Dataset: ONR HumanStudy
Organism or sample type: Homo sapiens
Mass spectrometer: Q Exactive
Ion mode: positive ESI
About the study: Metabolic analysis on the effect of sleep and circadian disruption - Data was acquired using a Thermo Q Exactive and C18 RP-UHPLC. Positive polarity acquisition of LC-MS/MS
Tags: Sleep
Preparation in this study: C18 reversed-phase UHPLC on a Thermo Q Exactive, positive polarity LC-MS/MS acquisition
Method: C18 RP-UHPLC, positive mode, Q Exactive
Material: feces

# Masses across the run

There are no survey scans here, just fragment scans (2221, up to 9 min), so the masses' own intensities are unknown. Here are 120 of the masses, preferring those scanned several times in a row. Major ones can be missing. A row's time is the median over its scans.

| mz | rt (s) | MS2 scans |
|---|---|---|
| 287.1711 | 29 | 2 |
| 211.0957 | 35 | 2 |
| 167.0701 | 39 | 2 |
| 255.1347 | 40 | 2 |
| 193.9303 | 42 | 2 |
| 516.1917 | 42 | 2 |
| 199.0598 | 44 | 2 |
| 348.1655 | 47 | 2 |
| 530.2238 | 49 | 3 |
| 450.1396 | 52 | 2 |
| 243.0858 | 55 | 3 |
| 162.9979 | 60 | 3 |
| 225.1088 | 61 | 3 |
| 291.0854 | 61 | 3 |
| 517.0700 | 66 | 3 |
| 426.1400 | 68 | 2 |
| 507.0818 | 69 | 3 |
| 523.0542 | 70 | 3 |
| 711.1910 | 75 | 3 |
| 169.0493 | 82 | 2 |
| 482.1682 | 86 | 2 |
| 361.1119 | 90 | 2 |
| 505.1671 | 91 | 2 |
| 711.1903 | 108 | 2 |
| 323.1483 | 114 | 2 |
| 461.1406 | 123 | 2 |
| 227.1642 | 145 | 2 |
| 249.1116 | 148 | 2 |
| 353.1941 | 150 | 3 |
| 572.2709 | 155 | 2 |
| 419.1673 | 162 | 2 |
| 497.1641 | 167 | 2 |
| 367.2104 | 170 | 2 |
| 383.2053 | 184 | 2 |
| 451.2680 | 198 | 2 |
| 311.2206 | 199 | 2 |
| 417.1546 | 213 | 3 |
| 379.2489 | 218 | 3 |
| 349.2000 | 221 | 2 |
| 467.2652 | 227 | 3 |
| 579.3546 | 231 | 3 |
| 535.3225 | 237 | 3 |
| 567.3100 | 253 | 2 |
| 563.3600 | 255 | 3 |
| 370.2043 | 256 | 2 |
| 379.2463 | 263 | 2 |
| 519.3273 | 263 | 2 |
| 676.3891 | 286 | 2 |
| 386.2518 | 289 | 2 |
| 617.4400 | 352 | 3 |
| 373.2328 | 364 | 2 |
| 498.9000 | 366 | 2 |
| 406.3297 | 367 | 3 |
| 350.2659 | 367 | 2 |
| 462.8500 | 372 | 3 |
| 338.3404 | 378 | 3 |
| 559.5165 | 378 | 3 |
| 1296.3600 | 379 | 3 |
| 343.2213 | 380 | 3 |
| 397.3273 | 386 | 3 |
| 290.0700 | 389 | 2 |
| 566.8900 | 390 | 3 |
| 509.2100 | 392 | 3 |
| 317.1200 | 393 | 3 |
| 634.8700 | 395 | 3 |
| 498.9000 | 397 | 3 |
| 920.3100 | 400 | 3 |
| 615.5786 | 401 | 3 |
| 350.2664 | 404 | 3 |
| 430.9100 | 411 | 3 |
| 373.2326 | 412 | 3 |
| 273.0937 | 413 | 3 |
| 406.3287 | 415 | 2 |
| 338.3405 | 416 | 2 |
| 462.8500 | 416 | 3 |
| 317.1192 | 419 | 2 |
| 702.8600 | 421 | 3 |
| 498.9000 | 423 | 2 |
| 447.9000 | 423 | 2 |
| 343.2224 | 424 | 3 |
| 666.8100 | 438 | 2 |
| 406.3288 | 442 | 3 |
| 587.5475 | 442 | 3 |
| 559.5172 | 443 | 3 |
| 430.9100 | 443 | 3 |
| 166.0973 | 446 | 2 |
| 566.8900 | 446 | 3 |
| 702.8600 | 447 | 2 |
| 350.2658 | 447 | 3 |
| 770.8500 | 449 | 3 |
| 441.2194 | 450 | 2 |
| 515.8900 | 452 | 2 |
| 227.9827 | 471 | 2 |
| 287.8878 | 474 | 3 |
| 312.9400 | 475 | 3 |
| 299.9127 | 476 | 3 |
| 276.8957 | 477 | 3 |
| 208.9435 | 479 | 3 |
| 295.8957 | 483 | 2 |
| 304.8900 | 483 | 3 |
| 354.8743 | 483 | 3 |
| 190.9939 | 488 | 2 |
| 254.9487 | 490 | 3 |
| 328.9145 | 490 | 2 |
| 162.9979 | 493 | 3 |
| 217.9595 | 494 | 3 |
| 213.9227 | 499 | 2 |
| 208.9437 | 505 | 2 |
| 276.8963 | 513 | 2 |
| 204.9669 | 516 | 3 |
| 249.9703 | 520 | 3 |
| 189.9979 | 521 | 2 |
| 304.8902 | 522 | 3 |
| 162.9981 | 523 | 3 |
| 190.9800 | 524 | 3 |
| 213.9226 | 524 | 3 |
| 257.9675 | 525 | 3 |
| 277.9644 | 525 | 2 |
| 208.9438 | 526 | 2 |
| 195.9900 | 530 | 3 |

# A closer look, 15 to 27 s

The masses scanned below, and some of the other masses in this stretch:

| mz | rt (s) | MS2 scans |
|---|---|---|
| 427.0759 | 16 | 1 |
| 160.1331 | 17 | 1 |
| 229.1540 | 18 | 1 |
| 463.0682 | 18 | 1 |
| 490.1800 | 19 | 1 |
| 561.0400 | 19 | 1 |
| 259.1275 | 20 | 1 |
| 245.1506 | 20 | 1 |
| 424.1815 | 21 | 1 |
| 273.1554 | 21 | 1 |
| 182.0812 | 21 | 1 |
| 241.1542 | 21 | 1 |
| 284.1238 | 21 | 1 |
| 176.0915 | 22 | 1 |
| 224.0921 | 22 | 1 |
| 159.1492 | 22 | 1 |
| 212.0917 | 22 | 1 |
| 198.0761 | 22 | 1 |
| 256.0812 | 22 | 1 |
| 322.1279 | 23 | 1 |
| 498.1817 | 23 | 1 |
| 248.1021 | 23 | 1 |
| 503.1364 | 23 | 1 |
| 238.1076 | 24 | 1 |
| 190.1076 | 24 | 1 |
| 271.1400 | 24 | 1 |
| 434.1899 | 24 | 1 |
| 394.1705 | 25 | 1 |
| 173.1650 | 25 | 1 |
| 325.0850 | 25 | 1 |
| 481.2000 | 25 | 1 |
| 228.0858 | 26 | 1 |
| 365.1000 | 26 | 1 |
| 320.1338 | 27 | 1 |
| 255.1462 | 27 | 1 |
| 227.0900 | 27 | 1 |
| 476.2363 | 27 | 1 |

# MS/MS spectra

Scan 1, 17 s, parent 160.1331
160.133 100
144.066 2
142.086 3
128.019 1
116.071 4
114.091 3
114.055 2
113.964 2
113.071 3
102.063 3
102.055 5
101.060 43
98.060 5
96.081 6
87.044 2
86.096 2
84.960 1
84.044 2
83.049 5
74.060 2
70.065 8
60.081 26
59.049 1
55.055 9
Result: The ion is C8H18NO2+.
Peak assignments:
m/z 55.055 C4H7+ loss of C4H11NO2
m/z 60.081 C3H10N+ loss of C5H8O2
m/z 70.065 C4H8N+ loss of C4H10O2
m/z 74.060 C3H8NO+ loss of C5H10O
m/z 83.049 C5H7O+
m/z 84.044 C4H6NO+
m/z 86.096 C5H12N+ loss of C3H6O2
m/z 87.044 C4H7O2+ loss of C4H11N
m/z 96.081 C6H10N+
m/z 98.060 C5H8NO+
m/z 101.060 C5H9O2+ loss of C3H9N
m/z 102.055 C4H8NO2+ loss of C4H10
m/z 114.091 C6H12NO+ loss of C2H6O
m/z 116.071 C5H10NO2+ loss of C3H8
m/z 160.133 C8H18NO2+ precursor

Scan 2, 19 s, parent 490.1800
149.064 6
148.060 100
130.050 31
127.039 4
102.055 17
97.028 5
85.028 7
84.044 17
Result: Probably not a sample metabolite as such: magnesium adduct ion, MgC17H30N4O11+.

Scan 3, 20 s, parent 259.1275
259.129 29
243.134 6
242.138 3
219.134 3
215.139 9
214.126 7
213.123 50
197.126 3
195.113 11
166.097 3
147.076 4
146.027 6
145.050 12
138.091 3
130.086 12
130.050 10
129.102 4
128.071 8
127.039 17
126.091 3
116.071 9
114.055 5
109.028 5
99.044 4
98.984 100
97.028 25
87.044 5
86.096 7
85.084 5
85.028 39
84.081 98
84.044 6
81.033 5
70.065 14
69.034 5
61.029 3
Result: Ion C11H19N2O5+, likely [M+H]+ of C11H18N2O5; structure open. Class: Carboxylic acids and derivatives.
Peak assignments:
m/z 69.034 C4H5O+ loss of C7H14N2O4
m/z 70.065 C4H8N+ loss of C7H11NO5
m/z 81.033 C5H5O+ loss of C6H14N2O4
m/z 84.044 C4H6NO+ loss of C7H13NO4
m/z 84.081 C5H10N+ loss of C6H9NO5
m/z 85.028 C4H5O2+ loss of C7H14N2O3
m/z 86.096 C5H12N+ loss of C6H7NO5
m/z 87.044 C4H7O2+ loss of C7H12N2O3
m/z 97.028 C5H5O2+ loss of C6H14N2O3
m/z 99.044 C5H7O2+ loss of C6H12N2O3
m/z 109.028 C6H5O2+ loss of C5H14N2O3
m/z 114.055 C5H8NO2+ loss of C6H11NO3
m/z 116.071 C5H10NO2+ loss of C6H9NO3
m/z 127.039 C6H7O3+ loss of C5H12N2O2
m/z 128.071 C6H10NO2+ loss of C5H9NO3
m/z 130.050 C5H8NO3+ loss of C6H11NO2
m/z 130.086 C6H12NO2+ loss of C5H7NO3
m/z 145.050 C6H9O4+ loss of C5H10N2O
m/z 195.113 C10H15N2O2+ loss of CH2O2 + H2O
m/z 213.123 C10H17N2O3+ loss of CH2O2
m/z 215.139 C10H19N2O3+ loss of CO2
m/z 259.129 C11H19N2O5+ precursor

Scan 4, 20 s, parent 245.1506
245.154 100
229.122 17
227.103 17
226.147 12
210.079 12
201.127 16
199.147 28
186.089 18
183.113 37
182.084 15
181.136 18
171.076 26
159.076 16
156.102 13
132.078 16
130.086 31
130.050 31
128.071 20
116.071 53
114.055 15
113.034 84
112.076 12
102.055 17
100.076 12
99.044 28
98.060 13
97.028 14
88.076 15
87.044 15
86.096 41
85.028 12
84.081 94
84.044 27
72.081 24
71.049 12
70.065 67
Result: Mass differences fit CH2O2 + H2O to 181.136. Small ions: 130.050 C5H8NO3+, 116.071 C5H10NO2+, 114.055 C5H8NO2+, 102.055 C4H8NO2+, 88.076 C4H10NO+, 87.044 C4H7O2+, 86.096 C5H12N+, 85.028 C4H5O2+, 84.081 C5H10N+, 84.044 C4H6NO+, 72.081 C4H10N+, 70.065 C4H8N+. Candidate ion formulas, none certain: C11H21N2O4+, score 0.49.

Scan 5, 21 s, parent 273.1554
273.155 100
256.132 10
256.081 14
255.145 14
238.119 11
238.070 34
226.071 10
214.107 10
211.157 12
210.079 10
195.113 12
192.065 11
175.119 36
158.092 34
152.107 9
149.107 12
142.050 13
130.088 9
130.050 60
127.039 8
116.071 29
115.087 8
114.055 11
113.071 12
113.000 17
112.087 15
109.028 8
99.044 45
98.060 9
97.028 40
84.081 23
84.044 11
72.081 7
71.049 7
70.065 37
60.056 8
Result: Ion C11H21N4O4+, likely [M+H]+ of C11H20N4O4; structure open. Class: Carboxylic acids and derivatives.
Peak assignments:
m/z 70.065 C4H8N+
m/z 71.049 C4H7O+
m/z 72.081 C4H10N+
m/z 84.044 C4H6NO+ loss of C7H15N3O3
m/z 84.081 C5H10N+ loss of C6H11N3O4
m/z 97.028 C5H5O2+ loss of C6H16N4O2
m/z 98.060 C5H8NO+ loss of C6H13N3O3
m/z 99.044 C5H7O2+ loss of C6H14N4O2
m/z 109.028 C6H5O2+ loss of C5H16N4O2
m/z 112.087 C5H10N3+ loss of C6H11NO4
m/z 113.071 C5H9N2O+ loss of C6H12N2O3
m/z 114.055 C5H8NO2+ loss of C6H13N3O2
m/z 115.087 C5H11N2O+ loss of C6H10N2O3
m/z 116.071 C5H10NO2+ loss of C6H11N3O2
m/z 127.039 C6H7O3+ loss of C5H14N4O
m/z 130.050 C5H8NO3+ loss of C6H13N3O
m/z 130.088 C6H12NO2+ loss of C5H9N3O2
m/z 142.050 C6H8NO3+ loss of C5H13N3O
m/z 149.107 C9H13N2+ loss of C2H8N2O4
m/z 152.107 C9H14NO+ loss of C2H7N3O3
m/z 158.092 C6H12N3O2+ loss of C5H9NO2
m/z 175.119 C6H15N4O2+ loss of C5H6O2
m/z 195.113 C10H15N2O2+ loss of CH6N2O2
m/z 211.157 C10H19N4O+ loss of CH2O3
m/z 214.107 C10H16NO4+ loss of CH5N3
m/z 238.119 C11H16N3O3+ loss of H2O + NH3
m/z 255.145 C11H19N4O3+ loss of H2O
m/z 273.155 C11H21N4O4+ precursor

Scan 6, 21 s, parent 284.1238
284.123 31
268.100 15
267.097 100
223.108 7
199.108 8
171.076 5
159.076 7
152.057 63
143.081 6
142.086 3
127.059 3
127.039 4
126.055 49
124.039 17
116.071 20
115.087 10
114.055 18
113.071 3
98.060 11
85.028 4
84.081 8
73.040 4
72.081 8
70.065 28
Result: Formula only (level 4): C12H17N3O5, [M+H]+.
Peak assignments:
m/z 70.065 C4H8N+
m/z 72.081 C4H10N+
m/z 73.040 C2H5N2O+
m/z 84.081 C5H10N+
m/z 85.028 C4H5O2+ loss of C8H13N3O3
m/z 98.060 C5H8NO+ loss of C7H10N2O4
m/z 114.055 C5H8NO2+ loss of C7H10N2O3
m/z 115.087 C5H11N2O+ loss of C7H7NO4
m/z 116.071 C5H10NO2+ loss of C7H8N2O3
m/z 124.039 C6H6NO2+ loss of C6H12N2O3
m/z 126.055 C6H8NO2+ loss of C6H10N2O3
m/z 143.081 C6H11N2O2+ loss of C6H7NO3
m/z 152.057 C4H10NO5+ loss of C8H8N2
m/z 159.076 C6H11N2O3+ loss of C6H7NO2
m/z 171.076 C7H11N2O3+ loss of C5H7NO2
m/z 199.108 C9H15N2O3+ loss of C3H3NO2
m/z 223.108 C11H15N2O3+ loss of CH3NO2
m/z 267.097 C12H15N2O5+ loss of NH3
m/z 284.123 C12H18N3O5+ precursor

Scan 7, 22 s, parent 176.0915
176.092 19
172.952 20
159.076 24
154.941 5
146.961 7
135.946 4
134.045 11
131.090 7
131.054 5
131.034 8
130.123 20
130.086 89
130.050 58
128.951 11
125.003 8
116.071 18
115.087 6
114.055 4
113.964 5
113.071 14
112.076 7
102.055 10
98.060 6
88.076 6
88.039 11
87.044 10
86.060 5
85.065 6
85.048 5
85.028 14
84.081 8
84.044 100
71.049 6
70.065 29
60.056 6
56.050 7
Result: Ion C7H14NO4+, likely [M+H]+ of C7H13NO4; structure open. Class: Carboxylic acids and derivatives.
Peak assignments:
m/z 56.050 C3H6N+ loss of C4H8O4
m/z 70.065 C4H8N+ loss of C3H6O4
m/z 71.049 C4H7O+ loss of C3H7NO3
m/z 84.044 C4H6NO+ loss of C3H8O3
m/z 84.081 C5H10N+ loss of C2H4O4
m/z 85.028 C4H5O2+ loss of C3H9NO2
m/z 85.065 C5H9O+ loss of C2H5NO3
m/z 86.060 C4H8NO+ loss of C3H6O3
m/z 87.044 C4H7O2+ loss of C3H7NO2
m/z 88.039 C3H6NO2+ loss of C4H8O2
m/z 88.076 C4H10NO+ loss of C3H4O3
m/z 98.060 C5H8NO+ loss of C2H6O3
m/z 102.055 C4H8NO2+ loss of C3H6O2
m/z 112.076 C6H10NO+ loss of CH2O2 + H2O
m/z 114.055 C5H8NO2+ loss of C2H6O2
m/z 116.071 C5H10NO2+ loss of C2H4O2
m/z 130.050 C5H8NO3+ loss of C2H6O
m/z 130.086 C6H12NO2+ loss of CH2O2
m/z 131.034 C5H7O4+ loss of C2H7N
m/z 134.045 C4H8NO4+ loss of C3H6
m/z 176.092 C7H14NO4+ precursor

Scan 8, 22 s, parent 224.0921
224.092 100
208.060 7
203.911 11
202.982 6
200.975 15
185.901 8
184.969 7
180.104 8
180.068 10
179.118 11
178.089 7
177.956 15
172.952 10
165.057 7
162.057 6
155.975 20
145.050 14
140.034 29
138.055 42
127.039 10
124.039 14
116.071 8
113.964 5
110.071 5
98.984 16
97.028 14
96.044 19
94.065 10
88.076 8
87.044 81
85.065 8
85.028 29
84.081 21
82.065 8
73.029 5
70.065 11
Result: Candidate ion formulas, none certain: C11H14NO4+, score 0.50. Top candidate: [M+H]+ of C11H13NO4. If C11H14NO4+: assigned product ions: 208.060 C10H10NO4+, 145.050 C6H9O4+, 140.034 C6H6NO3+, 138.055 C7H8NO2+, 127.039 C6H7O3+, 124.039 C6H6NO2+, 116.071 C5H10NO2+, 97.028 C5H5O2+, 96.044 C5H6NO+, 94.065 C6H8N+, 88.076 C4H10NO+, 87.044 C4H7O2+, 85.065 C5H9O+, 85.028 C4H5O2+, 84.081 C5H10N+, 82.065 C5H8N+, 73.029 C3H5O2+, 70.065 C4H8N+.

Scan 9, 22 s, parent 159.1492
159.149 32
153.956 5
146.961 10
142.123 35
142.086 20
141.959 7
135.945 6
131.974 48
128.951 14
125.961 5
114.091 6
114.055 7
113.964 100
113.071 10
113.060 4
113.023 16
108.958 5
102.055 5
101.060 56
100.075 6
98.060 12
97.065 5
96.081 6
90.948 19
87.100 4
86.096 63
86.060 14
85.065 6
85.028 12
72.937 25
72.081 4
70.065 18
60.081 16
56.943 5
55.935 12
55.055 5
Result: [M+H]+ of C8H18N2O, probably C3:0 Cadaverine, CCC(=O)NCCCCCN. Much of the strong signal is not assigned to this ion.

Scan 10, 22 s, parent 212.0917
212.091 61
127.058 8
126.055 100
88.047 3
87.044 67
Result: Ion C10H14NO4+, likely [M+H]+ of C10H13NO4; structure open.
Peak assignments:
m/z 87.044 C4H7O2+ loss of C6H7NO2
m/z 126.055 C6H8NO2+ loss of C4H6O2
m/z 212.091 C10H14NO4+ precursor
Chance of each structure for C10H13NO4 [M+H]+:
4-(3-hydroxy-2-methyl-4-oxo-1-pyridinyl)butanoic acid, Cc1c(O)c(=O)ccn1CCCC(=O)O 12%
4-[5-hydroxy-2-(hydroxymethyl)pyridin-1-ium-1-yl]butanoate, O=C([O-])CCC[n+]1cc(O)ccc1CO 4%
none of these 84%

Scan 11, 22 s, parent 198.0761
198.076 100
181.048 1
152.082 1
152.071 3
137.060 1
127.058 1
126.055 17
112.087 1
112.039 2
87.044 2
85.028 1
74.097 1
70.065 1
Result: The ion is C9H12NO4+.
Peak assignments:
m/z 70.065 C4H8N+ loss of C5H4O4
m/z 85.028 C4H5O2+ loss of C5H7NO2
m/z 87.044 C4H7O2+ loss of C5H5NO2
m/z 112.039 C5H6NO2+ loss of C4H6O2
m/z 126.055 C6H8NO2+ loss of C3H4O2
m/z 137.060 C8H9O2+ loss of CH3NO2
m/z 152.071 C8H10NO2+ loss of CH2O2
m/z 181.048 C9H9O4+ loss of NH3
m/z 198.076 C9H12NO4+ precursor

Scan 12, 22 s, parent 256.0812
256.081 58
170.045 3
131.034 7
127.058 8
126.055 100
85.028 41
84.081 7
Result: The ion is C11H14NO6+. Class: Carboxylic acids and derivatives.
Peak assignments:
m/z 84.081 C5H10N+ loss of C6H4O6
m/z 85.028 C4H5O2+ loss of C7H9NO4
m/z 126.055 C6H8NO2+ loss of C5H6O4
m/z 131.034 C5H7O4+ loss of C6H7NO2
m/z 256.081 C11H14NO6+ precursor
Chance of each structure for C11H13NO6 [M+H]+:
Diroximel, COC(=O)C=CC(=O)OCCN1C(=O)CCC1=O 36%
2-(3-hydroxy-2-methyl-4-oxo-1-pyridinyl)pentanedioic acid, Cc1c(O)c(=O)ccn1C(CCC(=O)O)C(=O)O 20%
none of these 44%

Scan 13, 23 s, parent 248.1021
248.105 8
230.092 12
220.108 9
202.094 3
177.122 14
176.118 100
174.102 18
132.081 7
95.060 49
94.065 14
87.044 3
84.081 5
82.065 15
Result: The ion is C12H14N3O3+. Class: Carboxylic acids and derivatives.
Peak assignments:
m/z 82.065 C5H8N+ loss of C7H6N2O3
m/z 84.081 C5H10N+ loss of C7H4N2O3
m/z 94.065 C6H8N+ loss of C6H6N2O3
m/z 95.060 C5H7N2+ loss of C7H7NO3
m/z 132.081 C9H10N+ loss of C3H4N2O3
m/z 174.102 C10H12N3+ loss of C2H2O3
m/z 176.118 C10H14N3+ loss of C2O3
m/z 220.108 C11H14N3O2+ loss of CO
m/z 230.092 C12H12N3O2+ loss of H2O
m/z 248.105 C12H14N3O3+ precursor

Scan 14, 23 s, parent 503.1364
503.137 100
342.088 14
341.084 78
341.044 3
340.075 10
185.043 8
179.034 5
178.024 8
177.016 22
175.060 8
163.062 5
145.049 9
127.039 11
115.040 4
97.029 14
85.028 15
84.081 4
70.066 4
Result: Ion C19H28NaO14+, likely [M+Na]+ of C19H28O14; structure open. Class: Organooxygen compounds.
Peak assignments:
m/z 85.028 C4H5O2+
m/z 97.029 C5H5O2+
m/z 115.040 C5H7O3+
m/z 127.039 C6H7O3+
m/z 145.049 C6H9O4+
m/z 175.060 C7H11O5+
m/z 177.016 C7H6NaO4+
m/z 179.034 C9H7O4+
m/z 185.043 C6H10NaO5+
m/z 341.084 C13H18NaO9+ loss of C6H10O5
m/z 503.137 C19H28NaO14+ precursor
Chance of each structure for C19H28O14 [M+Na]+:
COc1cc(O)cc(OC2OC(CO)C(O)C(O)C2O)c1OC1OC(CO)C(O)C(O)C1O (in silico) 11%
COc1c(OC2OC(CO)C(O)C(O)C2O)ccc(OC2OC(CO)C(O)C(O)C2O)c1O (in silico) 4%
COc1cc(OC2OC(CO)C(O)C(O)C2O)cc(O)c1OC1OC(CO)C(O)C(O)C1O (in silico) 4%
none of these 81%

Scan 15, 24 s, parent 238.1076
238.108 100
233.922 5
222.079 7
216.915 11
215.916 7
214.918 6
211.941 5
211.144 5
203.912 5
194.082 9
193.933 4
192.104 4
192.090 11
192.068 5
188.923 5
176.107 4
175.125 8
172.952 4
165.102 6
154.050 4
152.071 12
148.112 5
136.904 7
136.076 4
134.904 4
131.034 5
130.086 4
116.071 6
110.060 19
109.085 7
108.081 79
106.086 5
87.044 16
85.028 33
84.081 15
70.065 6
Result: The ion is C12H16NO4+.
Peak assignments:
m/z 70.065 C4H8N+ loss of C8H8O4
m/z 84.081 C5H10N+ loss of C7H6O4
m/z 85.028 C4H5O2+ loss of C8H11NO2
m/z 87.044 C4H7O2+ loss of C8H9NO2
m/z 106.086 C4H12NO2+ loss of C8H4O2
m/z 108.081 C7H10N+ loss of C5H6O4
m/z 110.060 C6H8NO+ loss of C6H8O3
m/z 116.071 C5H10NO2+ loss of C7H6O2
m/z 130.086 C6H12NO2+ loss of C6H4O2
m/z 131.034 C5H7O4+ loss of C7H9N
m/z 136.076 C8H10NO+ loss of C4H6O3
m/z 148.112 C10H14N+ loss of C2H2O4
m/z 152.071 C8H10NO2+ loss of C4H6O2
m/z 154.050 C7H8NO3+ loss of C5H8O
m/z 176.107 C11H14NO+ loss of CH2O3
m/z 194.082 C10H12NO3+ loss of C2H4O
m/z 238.108 C12H16NO4+ precursor

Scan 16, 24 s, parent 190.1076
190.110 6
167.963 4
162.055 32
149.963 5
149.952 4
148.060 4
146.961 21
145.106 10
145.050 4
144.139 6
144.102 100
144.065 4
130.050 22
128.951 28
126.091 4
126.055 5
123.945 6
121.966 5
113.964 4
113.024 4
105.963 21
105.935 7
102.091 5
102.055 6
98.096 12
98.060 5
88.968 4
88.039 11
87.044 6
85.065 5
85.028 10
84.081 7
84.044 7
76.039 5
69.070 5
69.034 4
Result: The ion is C8H16NO4+. Class: Carboxylic acids and derivatives.
Peak assignments:
m/z 69.034 C4H5O+ loss of C4H11NO3
m/z 69.070 C5H9+ loss of C3H7NO4
m/z 76.039 C2H6NO2+ loss of C6H10O2
m/z 84.044 C4H6NO+ loss of C4H10O3
m/z 84.081 C5H10N+ loss of C3H6O4
m/z 85.028 C4H5O2+ loss of C4H11NO2
m/z 85.065 C5H9O+ loss of C3H7NO3
m/z 87.044 C4H7O2+ loss of C4H9NO2
m/z 88.039 C3H6NO2+ loss of C5H10O2
m/z 98.060 C5H8NO+ loss of C3H8O3
m/z 98.096 C6H12N+ loss of C2H4O4
m/z 102.055 C4H8NO2+ loss of C4H8O2
m/z 102.091 C5H12NO+ loss of C3H4O3
m/z 126.055 C6H8NO2+
m/z 130.050 C5H8NO3+ loss of C3H8O
m/z 144.102 C7H14NO2+ loss of CH2O2
m/z 145.050 C6H9O4+ loss of C2H7N
m/z 148.060 C5H10NO4+ loss of C3H6

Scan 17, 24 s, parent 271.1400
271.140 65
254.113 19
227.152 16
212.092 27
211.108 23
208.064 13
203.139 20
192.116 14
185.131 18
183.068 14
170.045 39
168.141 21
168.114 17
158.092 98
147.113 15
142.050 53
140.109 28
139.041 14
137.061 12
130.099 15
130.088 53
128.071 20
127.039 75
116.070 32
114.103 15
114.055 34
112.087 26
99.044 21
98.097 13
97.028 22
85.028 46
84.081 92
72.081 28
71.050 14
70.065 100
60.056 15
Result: Best ion formula, uncertain: C11H19N4O4+. Class: Carboxylic acids and derivatives.
Peak assignments:
m/z 70.065 C4H8N+
m/z 71.050 C4H7O+
m/z 72.081 C4H10N+ loss of C7H9N3O4
m/z 84.081 C5H10N+ loss of C6H9N3O4
m/z 85.028 C4H5O2+ loss of C7H14N4O2
m/z 97.028 C5H5O2+ loss of C6H14N4O2
m/z 98.097 C6H12N+ loss of C5H7N3O4
m/z 99.044 C5H7O2+ loss of C6H12N4O2
m/z 112.087 C5H10N3+ loss of C6H9NO4
m/z 114.055 C5H8NO2+ loss of C6H11N3O2
m/z 114.103 C5H12N3+ loss of C6H7NO4
m/z 116.070 C5H10NO2+ loss of C6H9N3O2
m/z 127.039 C6H7O3+ loss of C5H12N4O
m/z 128.071 C6H10NO2+ loss of C5H9N3O2
m/z 142.050 C6H8NO3+ loss of C5H11N3O
m/z 147.113 C6H15N2O2+ loss of C5H4N2O2
m/z 158.092 C6H12N3O2+ loss of C5H7NO2
m/z 170.045 C7H8NO4+ loss of C4H11N3
m/z 183.068 C10H7N4+
m/z 203.139 C9H19N2O3+ loss of C2N2O
m/z 211.108 C10H15N2O3+ loss of CH4N2O
m/z 212.092 C10H14NO4+ loss of CH5N3
m/z 227.152 C10H19N4O2+ loss of CO2
m/z 254.113 C11H16N3O4+ loss of NH3
m/z 271.140 C11H19N4O4+ precursor

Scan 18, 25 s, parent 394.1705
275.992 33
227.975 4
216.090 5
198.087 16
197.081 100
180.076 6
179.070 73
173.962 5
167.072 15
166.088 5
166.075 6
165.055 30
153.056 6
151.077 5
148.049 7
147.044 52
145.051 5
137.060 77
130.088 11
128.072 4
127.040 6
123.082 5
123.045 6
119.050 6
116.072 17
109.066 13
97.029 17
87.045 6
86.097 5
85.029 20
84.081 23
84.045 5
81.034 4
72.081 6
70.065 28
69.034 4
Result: The ion is C16H28NO10+.
Peak assignments:
m/z 69.034 C4H5O+
m/z 81.034 C5H5O+
m/z 85.029 C4H5O2+
m/z 87.045 C4H7O2+
m/z 97.029 C5H5O2+
m/z 109.066 C7H9O+
m/z 119.050 C8H7O+
m/z 123.045 C7H7O2+
m/z 123.082 C8H11O+
m/z 127.040 C6H7O3+
m/z 137.060 C8H9O2+
m/z 147.044 C9H7O2+
m/z 153.056 C8H9O3+
m/z 165.055 C9H9O3+
m/z 166.088 C9H12NO2+
m/z 179.070 C10H11O3+
m/z 197.081 C10H13O4+ loss of C6H15NO6

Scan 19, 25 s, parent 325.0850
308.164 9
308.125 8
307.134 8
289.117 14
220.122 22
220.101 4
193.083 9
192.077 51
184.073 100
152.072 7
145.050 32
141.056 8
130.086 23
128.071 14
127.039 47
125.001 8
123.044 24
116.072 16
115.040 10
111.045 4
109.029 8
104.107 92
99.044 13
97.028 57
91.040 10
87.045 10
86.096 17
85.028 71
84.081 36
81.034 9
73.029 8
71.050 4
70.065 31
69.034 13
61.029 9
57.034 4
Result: Small ions: 116.072 C5H10NO2+, 109.029 C6H5O2+, 104.107 C5H14NO+, 87.045 C4H7O2+, 86.096 C5H12N+, 85.028 C4H5O2+, 84.081 C5H10N+, 73.029 C3H5O2+, 70.065 C4H8N+, 61.029 C2H5O2+. Candidate ion formulas, none certain: C14H17N2O5S+, score 0.46.

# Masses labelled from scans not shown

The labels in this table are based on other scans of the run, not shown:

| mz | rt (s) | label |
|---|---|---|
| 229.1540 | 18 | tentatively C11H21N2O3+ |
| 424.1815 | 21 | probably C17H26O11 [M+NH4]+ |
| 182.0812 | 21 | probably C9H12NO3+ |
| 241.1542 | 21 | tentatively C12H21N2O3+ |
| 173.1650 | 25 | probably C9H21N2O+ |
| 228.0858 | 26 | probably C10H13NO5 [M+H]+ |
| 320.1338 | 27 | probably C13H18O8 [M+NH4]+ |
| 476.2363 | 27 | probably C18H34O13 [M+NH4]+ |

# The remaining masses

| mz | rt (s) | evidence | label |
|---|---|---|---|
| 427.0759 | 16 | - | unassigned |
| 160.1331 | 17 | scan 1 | C8H18NO2+ |
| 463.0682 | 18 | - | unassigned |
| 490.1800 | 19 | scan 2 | probably a magnesium adduct ion |
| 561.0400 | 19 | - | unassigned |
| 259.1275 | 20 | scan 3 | probably C11H18N2O5 [M+H]+ |
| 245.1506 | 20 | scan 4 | unassigned |
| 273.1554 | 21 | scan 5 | probably C11H20N4O4 [M+H]+ |
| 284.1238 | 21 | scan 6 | probably C12H17N3O5 [M+H]+ |
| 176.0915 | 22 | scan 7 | probably C7H13NO4 [M+H]+ |
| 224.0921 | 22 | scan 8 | unassigned |
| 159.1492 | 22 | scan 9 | likely C3:0 Cadaverine, C8H18N2O [M+H]+ (the spectrum may be mixed) |
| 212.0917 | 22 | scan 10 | probably C10H13NO4 [M+H]+ |
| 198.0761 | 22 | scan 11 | C9H12NO4+ |
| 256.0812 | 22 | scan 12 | C11H14NO6+ |
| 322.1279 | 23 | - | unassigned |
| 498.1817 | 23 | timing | probably [M+NH4]+ of the molecule that gives 503.1364 (C19H28O14) |
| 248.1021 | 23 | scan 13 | C12H14N3O3+ |
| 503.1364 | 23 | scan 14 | probably C19H28O14 [M+Na]+ |
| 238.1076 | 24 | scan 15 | C12H16NO4+ |
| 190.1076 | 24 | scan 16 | C8H16NO4+ |
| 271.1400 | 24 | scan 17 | tentatively C11H19N4O4+ |
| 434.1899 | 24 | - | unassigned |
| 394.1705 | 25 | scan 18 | C16H28NO10+ |
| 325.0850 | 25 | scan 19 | unassigned |
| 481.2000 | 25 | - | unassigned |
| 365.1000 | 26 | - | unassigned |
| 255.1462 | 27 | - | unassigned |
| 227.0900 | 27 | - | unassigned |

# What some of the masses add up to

- At 23 s, 2 masses probably come from one molecule, C19H28O14: 503.1364 [M+Na]+ and 498.1817 [M+NH4]+.